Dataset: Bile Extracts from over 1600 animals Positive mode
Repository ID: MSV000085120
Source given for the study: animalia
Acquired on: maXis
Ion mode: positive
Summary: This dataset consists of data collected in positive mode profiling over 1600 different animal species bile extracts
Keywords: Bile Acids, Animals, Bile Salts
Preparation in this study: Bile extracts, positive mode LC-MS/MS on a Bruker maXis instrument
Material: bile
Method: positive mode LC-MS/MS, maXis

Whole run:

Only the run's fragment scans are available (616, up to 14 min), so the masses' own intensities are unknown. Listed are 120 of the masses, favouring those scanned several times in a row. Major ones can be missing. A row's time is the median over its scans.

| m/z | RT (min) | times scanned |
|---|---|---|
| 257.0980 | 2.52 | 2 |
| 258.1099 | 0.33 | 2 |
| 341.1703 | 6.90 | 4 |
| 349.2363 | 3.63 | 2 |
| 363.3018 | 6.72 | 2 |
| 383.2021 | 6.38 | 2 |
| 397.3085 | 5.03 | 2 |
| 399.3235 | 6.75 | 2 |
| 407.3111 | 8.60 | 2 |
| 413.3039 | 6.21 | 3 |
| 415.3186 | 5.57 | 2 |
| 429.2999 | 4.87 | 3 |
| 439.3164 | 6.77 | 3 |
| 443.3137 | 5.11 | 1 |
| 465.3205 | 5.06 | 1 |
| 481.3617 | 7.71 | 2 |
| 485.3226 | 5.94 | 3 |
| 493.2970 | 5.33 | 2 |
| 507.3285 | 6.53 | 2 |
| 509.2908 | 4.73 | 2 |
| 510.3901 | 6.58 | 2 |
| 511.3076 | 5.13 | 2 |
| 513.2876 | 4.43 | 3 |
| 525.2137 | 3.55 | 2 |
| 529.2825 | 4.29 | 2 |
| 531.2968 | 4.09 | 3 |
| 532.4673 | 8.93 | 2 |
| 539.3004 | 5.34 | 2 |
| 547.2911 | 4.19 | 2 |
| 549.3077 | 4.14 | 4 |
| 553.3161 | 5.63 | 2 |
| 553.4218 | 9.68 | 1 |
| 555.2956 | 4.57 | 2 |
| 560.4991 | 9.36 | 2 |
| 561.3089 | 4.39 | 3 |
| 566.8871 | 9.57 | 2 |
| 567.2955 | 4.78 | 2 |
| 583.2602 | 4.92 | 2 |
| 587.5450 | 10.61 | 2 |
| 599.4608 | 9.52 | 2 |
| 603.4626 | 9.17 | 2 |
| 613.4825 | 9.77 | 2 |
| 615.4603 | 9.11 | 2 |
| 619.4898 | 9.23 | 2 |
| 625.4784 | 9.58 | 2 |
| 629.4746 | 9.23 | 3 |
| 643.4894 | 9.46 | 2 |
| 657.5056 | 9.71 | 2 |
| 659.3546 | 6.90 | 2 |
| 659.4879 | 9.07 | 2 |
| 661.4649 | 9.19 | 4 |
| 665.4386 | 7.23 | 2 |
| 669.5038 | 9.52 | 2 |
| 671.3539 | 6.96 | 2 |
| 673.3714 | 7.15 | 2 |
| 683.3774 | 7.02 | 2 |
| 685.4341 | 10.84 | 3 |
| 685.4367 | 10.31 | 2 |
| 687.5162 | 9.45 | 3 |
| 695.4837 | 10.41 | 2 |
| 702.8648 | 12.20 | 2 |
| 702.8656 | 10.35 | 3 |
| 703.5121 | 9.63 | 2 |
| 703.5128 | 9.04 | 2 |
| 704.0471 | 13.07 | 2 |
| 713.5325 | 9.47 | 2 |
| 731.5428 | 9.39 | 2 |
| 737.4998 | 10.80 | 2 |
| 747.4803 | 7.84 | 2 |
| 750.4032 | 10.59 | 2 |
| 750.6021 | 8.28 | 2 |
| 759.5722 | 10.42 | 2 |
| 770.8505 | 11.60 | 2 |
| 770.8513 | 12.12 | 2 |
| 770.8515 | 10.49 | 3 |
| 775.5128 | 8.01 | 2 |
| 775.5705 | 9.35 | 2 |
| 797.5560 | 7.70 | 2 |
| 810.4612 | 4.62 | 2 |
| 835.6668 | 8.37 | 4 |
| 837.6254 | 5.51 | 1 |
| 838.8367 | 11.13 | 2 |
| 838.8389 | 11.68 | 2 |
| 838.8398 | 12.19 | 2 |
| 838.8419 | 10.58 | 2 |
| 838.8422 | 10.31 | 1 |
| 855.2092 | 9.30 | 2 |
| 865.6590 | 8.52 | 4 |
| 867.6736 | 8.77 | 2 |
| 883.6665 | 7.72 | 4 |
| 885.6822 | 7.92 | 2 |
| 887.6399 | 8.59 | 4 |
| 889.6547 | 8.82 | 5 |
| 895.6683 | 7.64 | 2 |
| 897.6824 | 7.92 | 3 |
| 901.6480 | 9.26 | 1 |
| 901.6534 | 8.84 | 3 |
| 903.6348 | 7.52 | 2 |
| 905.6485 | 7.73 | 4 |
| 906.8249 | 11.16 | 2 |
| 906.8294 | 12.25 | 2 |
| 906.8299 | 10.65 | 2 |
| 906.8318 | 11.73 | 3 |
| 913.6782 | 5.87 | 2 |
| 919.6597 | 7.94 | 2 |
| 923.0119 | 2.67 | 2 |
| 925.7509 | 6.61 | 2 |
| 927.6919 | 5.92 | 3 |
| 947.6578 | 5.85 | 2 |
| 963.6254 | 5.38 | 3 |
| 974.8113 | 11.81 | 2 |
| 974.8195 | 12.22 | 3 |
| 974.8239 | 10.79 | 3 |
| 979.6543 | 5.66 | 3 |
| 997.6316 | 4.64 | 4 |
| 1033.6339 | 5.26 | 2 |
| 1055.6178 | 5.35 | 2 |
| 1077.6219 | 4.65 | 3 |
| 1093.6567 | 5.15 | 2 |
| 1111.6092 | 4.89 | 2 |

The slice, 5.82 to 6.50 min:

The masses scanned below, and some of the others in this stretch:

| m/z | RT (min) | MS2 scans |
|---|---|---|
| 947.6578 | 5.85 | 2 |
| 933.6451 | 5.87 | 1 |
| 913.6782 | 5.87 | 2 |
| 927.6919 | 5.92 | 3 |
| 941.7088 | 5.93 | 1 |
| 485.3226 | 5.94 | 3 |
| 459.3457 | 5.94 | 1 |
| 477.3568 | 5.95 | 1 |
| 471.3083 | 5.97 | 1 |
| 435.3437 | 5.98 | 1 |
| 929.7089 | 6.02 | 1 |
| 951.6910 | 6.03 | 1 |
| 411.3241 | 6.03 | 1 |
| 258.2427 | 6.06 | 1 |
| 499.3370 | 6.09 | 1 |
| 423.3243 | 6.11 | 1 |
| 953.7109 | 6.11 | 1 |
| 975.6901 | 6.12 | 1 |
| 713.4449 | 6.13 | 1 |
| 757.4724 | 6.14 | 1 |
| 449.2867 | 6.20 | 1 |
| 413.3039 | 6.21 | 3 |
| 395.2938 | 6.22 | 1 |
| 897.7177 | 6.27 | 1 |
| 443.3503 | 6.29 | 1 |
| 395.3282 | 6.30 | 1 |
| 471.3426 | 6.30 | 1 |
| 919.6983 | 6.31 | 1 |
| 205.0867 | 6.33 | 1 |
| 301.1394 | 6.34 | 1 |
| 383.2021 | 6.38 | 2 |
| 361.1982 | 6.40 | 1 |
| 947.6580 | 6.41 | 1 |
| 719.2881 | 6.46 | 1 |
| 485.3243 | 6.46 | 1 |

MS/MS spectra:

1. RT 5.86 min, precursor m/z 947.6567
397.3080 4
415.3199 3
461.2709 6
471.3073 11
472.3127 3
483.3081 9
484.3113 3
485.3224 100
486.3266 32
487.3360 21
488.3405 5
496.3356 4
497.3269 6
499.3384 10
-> The ion is C56H92NaO10+. Estimated probability 1.00. Class: Steroids and steroid derivatives.

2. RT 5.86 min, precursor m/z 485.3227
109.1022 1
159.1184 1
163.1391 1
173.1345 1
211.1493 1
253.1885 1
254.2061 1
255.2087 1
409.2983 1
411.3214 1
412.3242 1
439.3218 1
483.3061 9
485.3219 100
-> Ion formula probably C28H46NaO5+.

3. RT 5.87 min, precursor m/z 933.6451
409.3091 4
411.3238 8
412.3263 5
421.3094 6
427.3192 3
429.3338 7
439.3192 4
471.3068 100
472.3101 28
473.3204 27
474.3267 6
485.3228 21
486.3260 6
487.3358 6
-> Ion formula probably C54H95KNaO8+. This ion alone may not settle the call. Estimated probability 0.64.

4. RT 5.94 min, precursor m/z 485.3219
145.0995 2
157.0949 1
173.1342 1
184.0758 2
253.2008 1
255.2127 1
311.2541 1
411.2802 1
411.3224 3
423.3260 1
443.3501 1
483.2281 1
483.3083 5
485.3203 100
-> Neutral losses: C2H2O3 to 411.3224.

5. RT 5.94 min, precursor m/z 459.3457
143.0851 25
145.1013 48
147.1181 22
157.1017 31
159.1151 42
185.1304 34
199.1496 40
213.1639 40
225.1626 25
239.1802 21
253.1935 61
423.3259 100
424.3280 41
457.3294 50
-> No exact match. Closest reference: 5beta-Bufol, CC(CCCC(C)(O)CO)C1CCC2C3C(O)CC4CC(O)CCC4(C)C3CC(O)C12C ([M+H-2H2O]+ 417.3363), shifted by +42.0106 (+C2H2O). Ion formula C29H47O4+. Treat the relationship as a lead only.
Peaks: 143.0851 C11H11+ | 145.1013 C11H13+ | 147.1181 C11H15+ | 157.1017 C12H13+ | 159.1151 C12H15+ | 185.1304 C14H17+ | 199.1496 C15H19+ | 213.1639 C16H21+ | 225.1626 C17H21+ | 239.1802 C18H23+ | 253.1935 C19H25+ | 423.3259 C29H43O2+ (loss of 2 H2O)

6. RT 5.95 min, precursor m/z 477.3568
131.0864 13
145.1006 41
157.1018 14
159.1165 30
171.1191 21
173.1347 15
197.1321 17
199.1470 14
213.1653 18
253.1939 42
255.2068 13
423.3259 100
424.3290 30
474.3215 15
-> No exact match. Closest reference: 5beta-Cholestane-3alpha,7alpha,12alpha,26-tetrol, CC(CO)CCCC(C)C1CCC2C3C(O)CC4CC(O)CCC4(C)C3CC(O)C12C ([M+H-H2O]+ 419.3520), shifted by +58.0055 (+C2H2O2). Ion formula C29H49O5+. The formula is firmer than the structure.
Peaks: 131.0864 C10H11+ | 145.1006 C11H13+ | 157.1018 C12H13+ | 159.1165 C12H15+ | 197.1321 C15H17+ | 199.1470 C15H19+ | 213.1653 C16H21+ | 253.1939 C19H25+ | 423.3259 C29H43O2+ (loss of 3 H2O)

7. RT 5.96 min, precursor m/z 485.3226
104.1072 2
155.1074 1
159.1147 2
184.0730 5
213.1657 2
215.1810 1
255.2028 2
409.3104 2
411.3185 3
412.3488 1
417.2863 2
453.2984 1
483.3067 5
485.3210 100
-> Neutral losses: CH4O to 453.2984. Fragments with one fitting formula: 155.1074 C9H15O2+, 104.1072 C5H14NO+.

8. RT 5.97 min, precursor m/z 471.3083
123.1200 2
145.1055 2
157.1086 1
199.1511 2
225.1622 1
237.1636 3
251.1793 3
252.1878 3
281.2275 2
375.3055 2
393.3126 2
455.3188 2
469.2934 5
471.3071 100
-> Unknown.

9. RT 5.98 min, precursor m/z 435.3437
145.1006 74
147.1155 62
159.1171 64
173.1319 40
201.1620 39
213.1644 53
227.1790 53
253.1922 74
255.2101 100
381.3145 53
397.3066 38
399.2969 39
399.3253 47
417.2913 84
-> Ion formula probably C27H47O4+. This ion alone may not settle the call. Estimated probability 0.57.
Peaks: 145.1006 C11H13+ | 147.1155 C11H15+ | 159.1171 C12H15+ | 173.1319 C13H17+ | 201.1620 C15H21+ | 213.1644 C16H21+ | 227.1790 C17H23+ | 381.3145 C27H41O+ (loss of 3 H2O) | 399.3253 C27H43O2+ (loss of 2 H2O)

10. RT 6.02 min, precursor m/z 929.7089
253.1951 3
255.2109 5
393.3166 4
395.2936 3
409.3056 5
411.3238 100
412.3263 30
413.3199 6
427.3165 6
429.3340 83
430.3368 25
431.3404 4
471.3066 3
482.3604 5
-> Ion formula probably C56H97O10+. Estimated probability 0.75. Class: Steroids and steroid derivatives.
Ranked candidates for C28H48O5 [2M+H]+: COC(=O)C(C)CCCC(C)C1CCC2C3C(O)CC4CC(O)CCC4(C)C3CC(O)C12C (14%) | something else (86%)
Peaks: 255.2109 C19H27+ | 409.3056 C28H41O2+ | 411.3238 C28H43O2+ | 413.3199 C31H41+ | 427.3165 C28H43O3+ | 429.3340 C28H45O3+

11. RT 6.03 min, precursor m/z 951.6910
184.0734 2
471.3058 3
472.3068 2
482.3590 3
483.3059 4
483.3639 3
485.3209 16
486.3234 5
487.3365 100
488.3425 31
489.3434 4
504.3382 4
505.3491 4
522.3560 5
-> Ion formula probably C56H96NaO10+. This ion alone may not settle the call. Estimated probability 0.73.

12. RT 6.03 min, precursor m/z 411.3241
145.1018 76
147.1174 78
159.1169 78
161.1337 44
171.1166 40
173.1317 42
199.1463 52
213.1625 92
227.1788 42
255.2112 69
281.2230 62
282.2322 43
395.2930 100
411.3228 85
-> Ion formula probably C28H43O2+. This ion alone may not settle the call. Estimated probability 0.67.
Peaks: 145.1018 C11H13+ | 147.1174 C11H15+ | 159.1169 C12H15+ | 161.1337 C12H17+ | 171.1166 C13H15+ | 173.1317 C13H17+ | 199.1463 C15H19+ | 213.1625 C16H21+ | 227.1788 C17H23+ | 255.2112 C19H27+ | 395.2930 C27H39O2+ (loss of CH4) | 411.3228 C28H43O2+ precursor

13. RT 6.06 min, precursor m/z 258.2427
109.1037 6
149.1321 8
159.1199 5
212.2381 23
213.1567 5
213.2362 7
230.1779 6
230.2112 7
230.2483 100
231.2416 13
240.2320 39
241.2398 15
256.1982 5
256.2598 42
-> Ion formula probably C15H32NO2+. A better scan would help confirm this. Estimated probability 0.88.
Peaks: 212.2381 C14H30N+ (loss of CH2O2) | 230.2112 C13H28NO2+ (loss of C2H4) | 230.2483 C14H32NO+ (loss of CO) | 240.2320 C15H30NO+ (loss of H2O)

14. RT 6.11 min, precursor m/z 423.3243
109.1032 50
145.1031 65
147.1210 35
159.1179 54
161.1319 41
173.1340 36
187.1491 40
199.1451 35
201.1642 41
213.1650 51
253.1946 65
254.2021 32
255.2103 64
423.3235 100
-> Ion formula probably C27H44NaO2+. This ion alone may not settle the call. Estimated probability 0.53.
Peaks: 159.1179 C12H15+ | 161.1319 C12H17+ | 187.1491 C14H19+ | 201.1642 C15H21+ | 213.1650 C16H21+ | 423.3235 C27H44NaO2+ precursor

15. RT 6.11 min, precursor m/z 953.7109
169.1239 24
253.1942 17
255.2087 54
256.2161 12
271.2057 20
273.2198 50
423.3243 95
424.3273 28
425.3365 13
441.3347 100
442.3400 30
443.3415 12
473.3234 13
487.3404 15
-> Ion formula probably C58H97O10+. This ion alone may not settle the call. Estimated probability 0.73.
Peaks: 253.1942 C19H25+ | 255.2087 C19H27+ | 271.2057 C19H27O+ | 273.2198 C19H29O+ | 423.3243 C29H43O2+ | 441.3347 C29H45O3+ | 487.3404 C30H47O5+

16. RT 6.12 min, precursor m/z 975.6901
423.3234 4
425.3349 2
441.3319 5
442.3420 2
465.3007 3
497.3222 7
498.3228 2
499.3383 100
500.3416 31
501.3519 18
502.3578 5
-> The ion is C58H96NaO10+. Estimated probability 0.90. Class: Steroids and steroid derivatives. This ion alone may not settle the call.

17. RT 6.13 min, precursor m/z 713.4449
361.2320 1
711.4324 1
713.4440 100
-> Ion formula probably C36H66NaO12+. This ion alone may not settle the call.

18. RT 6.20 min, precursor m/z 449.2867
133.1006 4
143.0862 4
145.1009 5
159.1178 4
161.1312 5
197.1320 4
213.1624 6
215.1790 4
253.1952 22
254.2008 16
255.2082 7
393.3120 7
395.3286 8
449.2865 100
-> Ion formula probably C24H42NaO6+. This ion alone may not settle the call. Estimated probability 0.77.
Peaks: 133.1006 C10H13+ | 143.0862 C11H11+ | 145.1009 C11H13+ | 159.1178 C12H15+ | 197.1320 C15H17+ | 215.1790 C16H23+ | 449.2865 C24H42NaO6+ precursor

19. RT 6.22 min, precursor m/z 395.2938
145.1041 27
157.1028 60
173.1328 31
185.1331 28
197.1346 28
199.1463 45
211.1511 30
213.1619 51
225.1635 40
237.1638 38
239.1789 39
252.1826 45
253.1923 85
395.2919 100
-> The ion is C27H39O2+. Estimated probability 1.00.
Peaks: 173.1328 C13H17+ | 185.1331 C14H17+ | 199.1463 C15H19+ | 213.1619 C16H21+ | 225.1635 C17H21+ | 237.1638 C18H21+ | 239.1789 C18H23+ | 253.1923 C19H25+ | 395.2919 C27H39O2+ precursor

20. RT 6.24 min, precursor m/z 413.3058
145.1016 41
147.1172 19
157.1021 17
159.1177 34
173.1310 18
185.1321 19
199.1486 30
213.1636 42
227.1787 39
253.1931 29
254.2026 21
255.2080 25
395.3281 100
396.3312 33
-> Fragments with one fitting formula: 147.1172 C11H15+, 145.1016 C11H13+.

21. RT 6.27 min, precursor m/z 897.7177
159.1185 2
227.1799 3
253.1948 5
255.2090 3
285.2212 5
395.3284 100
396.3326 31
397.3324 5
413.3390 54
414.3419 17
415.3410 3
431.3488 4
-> Ion formula probably C56H97O8+. Estimated probability 0.90. Class: Steroids and steroid derivatives. This ion alone may not settle the call.
Peaks: 253.1948 C19H25+ | 285.2212 C20H29O+ | 395.3284 C28H43O+ | 413.3390 C28H45O2+

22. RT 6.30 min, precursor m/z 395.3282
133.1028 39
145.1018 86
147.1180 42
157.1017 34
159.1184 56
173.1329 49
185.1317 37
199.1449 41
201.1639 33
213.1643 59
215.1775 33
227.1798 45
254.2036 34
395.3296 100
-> The ion is C28H43O+. Estimated probability 1.00. Class: Steroids and steroid derivatives.
Peaks: 145.1018 C11H13+ | 147.1180 C11H15+ | 157.1017 C12H13+ | 173.1329 C13H17+ | 185.1317 C14H17+ | 201.1639 C15H21+ | 213.1643 C16H21+ | 215.1775 C16H23+ | 227.1798 C17H23+ | 395.3296 C28H43O+ precursor

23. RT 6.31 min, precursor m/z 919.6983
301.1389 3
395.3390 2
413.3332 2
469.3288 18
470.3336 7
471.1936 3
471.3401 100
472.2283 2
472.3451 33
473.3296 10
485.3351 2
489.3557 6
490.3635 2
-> Ion formula probably C56H96NaO8+. Estimated probability 0.79.
Peaks: 471.3401 C28H48NaO4+ | 473.3296 C29H45O5+

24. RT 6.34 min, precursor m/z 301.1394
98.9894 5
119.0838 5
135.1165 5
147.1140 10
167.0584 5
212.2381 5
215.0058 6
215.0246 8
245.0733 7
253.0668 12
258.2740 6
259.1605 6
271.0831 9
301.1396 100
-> Ion formula probably C16H22NaO4+. A better scan would help confirm this.

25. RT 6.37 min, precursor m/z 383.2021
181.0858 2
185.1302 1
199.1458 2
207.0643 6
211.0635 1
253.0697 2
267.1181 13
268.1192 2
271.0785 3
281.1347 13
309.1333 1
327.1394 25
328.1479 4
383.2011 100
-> [M+Na]+ of C18H32O7, probably Tributyl citrate, CCCCOC(=O)CC(O)(CC(=O)OCCCC)C(=O)OCCCC. Estimated probability 0.82. Class: Carboxylic acids and derivatives.
Ranked candidates for C18H32O7 [M+Na]+: Tributyl citrate, CCCCOC(=O)CC(O)(CC(=O)OCCCC)C(=O)OCCCC (82%) | tris(2-methylpropyl) 2-hydroxypropane-1,2,3-tricarboxylate, CC(C)COC(=O)CC(O)(CC(=O)OCC(C)C)C(=O)OCC(C)C (6%) | something else (12%)
Peaks: 181.0858 C10H13O3+ | 253.0697 C10H14NaO6+ | 267.1181 C12H20NaO5+ | 271.0785 C10H16NaO7+ | 281.1347 C13H22NaO5+ | 309.1333 C14H22NaO6+ (loss of C4H10O) | 327.1394 C14H24NaO7+ (loss of C4H8) | 383.2011 C18H32NaO7+ precursor

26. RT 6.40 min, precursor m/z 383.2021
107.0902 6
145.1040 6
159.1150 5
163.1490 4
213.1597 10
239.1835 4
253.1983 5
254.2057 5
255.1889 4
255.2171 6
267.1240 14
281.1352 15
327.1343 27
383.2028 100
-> Ion formula probably C18H32NaO7+.

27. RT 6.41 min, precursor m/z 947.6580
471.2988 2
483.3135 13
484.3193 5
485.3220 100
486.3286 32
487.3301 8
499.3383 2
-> The ion is C56H92NaO10+. Estimated probability 1.00. Class: Steroids and steroid derivatives.

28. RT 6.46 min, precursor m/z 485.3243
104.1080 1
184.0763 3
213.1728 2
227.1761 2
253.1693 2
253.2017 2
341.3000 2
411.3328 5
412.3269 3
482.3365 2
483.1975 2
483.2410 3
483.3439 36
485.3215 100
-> Ion formula probably C30H45O5+. A better scan would help confirm this.

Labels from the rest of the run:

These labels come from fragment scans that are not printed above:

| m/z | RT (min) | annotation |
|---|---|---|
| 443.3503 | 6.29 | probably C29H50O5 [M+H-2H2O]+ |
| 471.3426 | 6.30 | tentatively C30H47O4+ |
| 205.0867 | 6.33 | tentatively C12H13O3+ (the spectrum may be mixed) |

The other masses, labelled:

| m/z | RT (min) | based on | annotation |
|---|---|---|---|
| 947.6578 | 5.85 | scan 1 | C56H92NaO10+ |
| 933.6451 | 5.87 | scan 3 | tentatively C54H95KNaO8+ |
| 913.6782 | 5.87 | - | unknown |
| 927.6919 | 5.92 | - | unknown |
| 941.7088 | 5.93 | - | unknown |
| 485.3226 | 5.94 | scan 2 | tentatively C28H46NaO5+ |
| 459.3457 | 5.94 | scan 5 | C29H47O4+ |
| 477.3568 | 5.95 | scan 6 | C29H49O5+ |
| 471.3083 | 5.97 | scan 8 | unknown |
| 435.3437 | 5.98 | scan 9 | tentatively C27H47O4+ |
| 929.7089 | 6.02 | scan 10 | tentatively C56H97O10+ |
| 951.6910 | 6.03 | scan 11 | tentatively C56H96NaO10+ |
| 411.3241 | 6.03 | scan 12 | tentatively C28H43O2+ |
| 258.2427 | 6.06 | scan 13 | tentatively C15H32NO2+ |
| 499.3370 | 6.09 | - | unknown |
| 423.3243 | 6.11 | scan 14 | tentatively C27H44NaO2+ |
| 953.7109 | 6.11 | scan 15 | tentatively C58H97O10+ |
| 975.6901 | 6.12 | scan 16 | probably C58H96NaO10+ |
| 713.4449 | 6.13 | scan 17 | tentatively C36H66NaO12+ |
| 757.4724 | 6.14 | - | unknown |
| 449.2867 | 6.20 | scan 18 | tentatively C24H42NaO6+ |
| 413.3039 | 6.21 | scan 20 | unknown |
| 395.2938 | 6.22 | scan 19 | C27H39O2+ |
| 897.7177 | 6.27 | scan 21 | tentatively C56H97O8+ |
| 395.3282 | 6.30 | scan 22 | C28H43O+ |
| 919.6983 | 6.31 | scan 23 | tentatively C56H96NaO8+ |
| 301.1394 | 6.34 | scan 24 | tentatively C16H22NaO4+ |
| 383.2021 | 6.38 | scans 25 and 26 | likely Tributyl citrate, C18H32O7 [M+Na]+, usually a lab contaminant |
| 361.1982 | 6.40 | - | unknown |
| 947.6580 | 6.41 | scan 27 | C56H92NaO10+ |
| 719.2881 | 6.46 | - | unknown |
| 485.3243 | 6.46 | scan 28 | tentatively C30H45O5+ |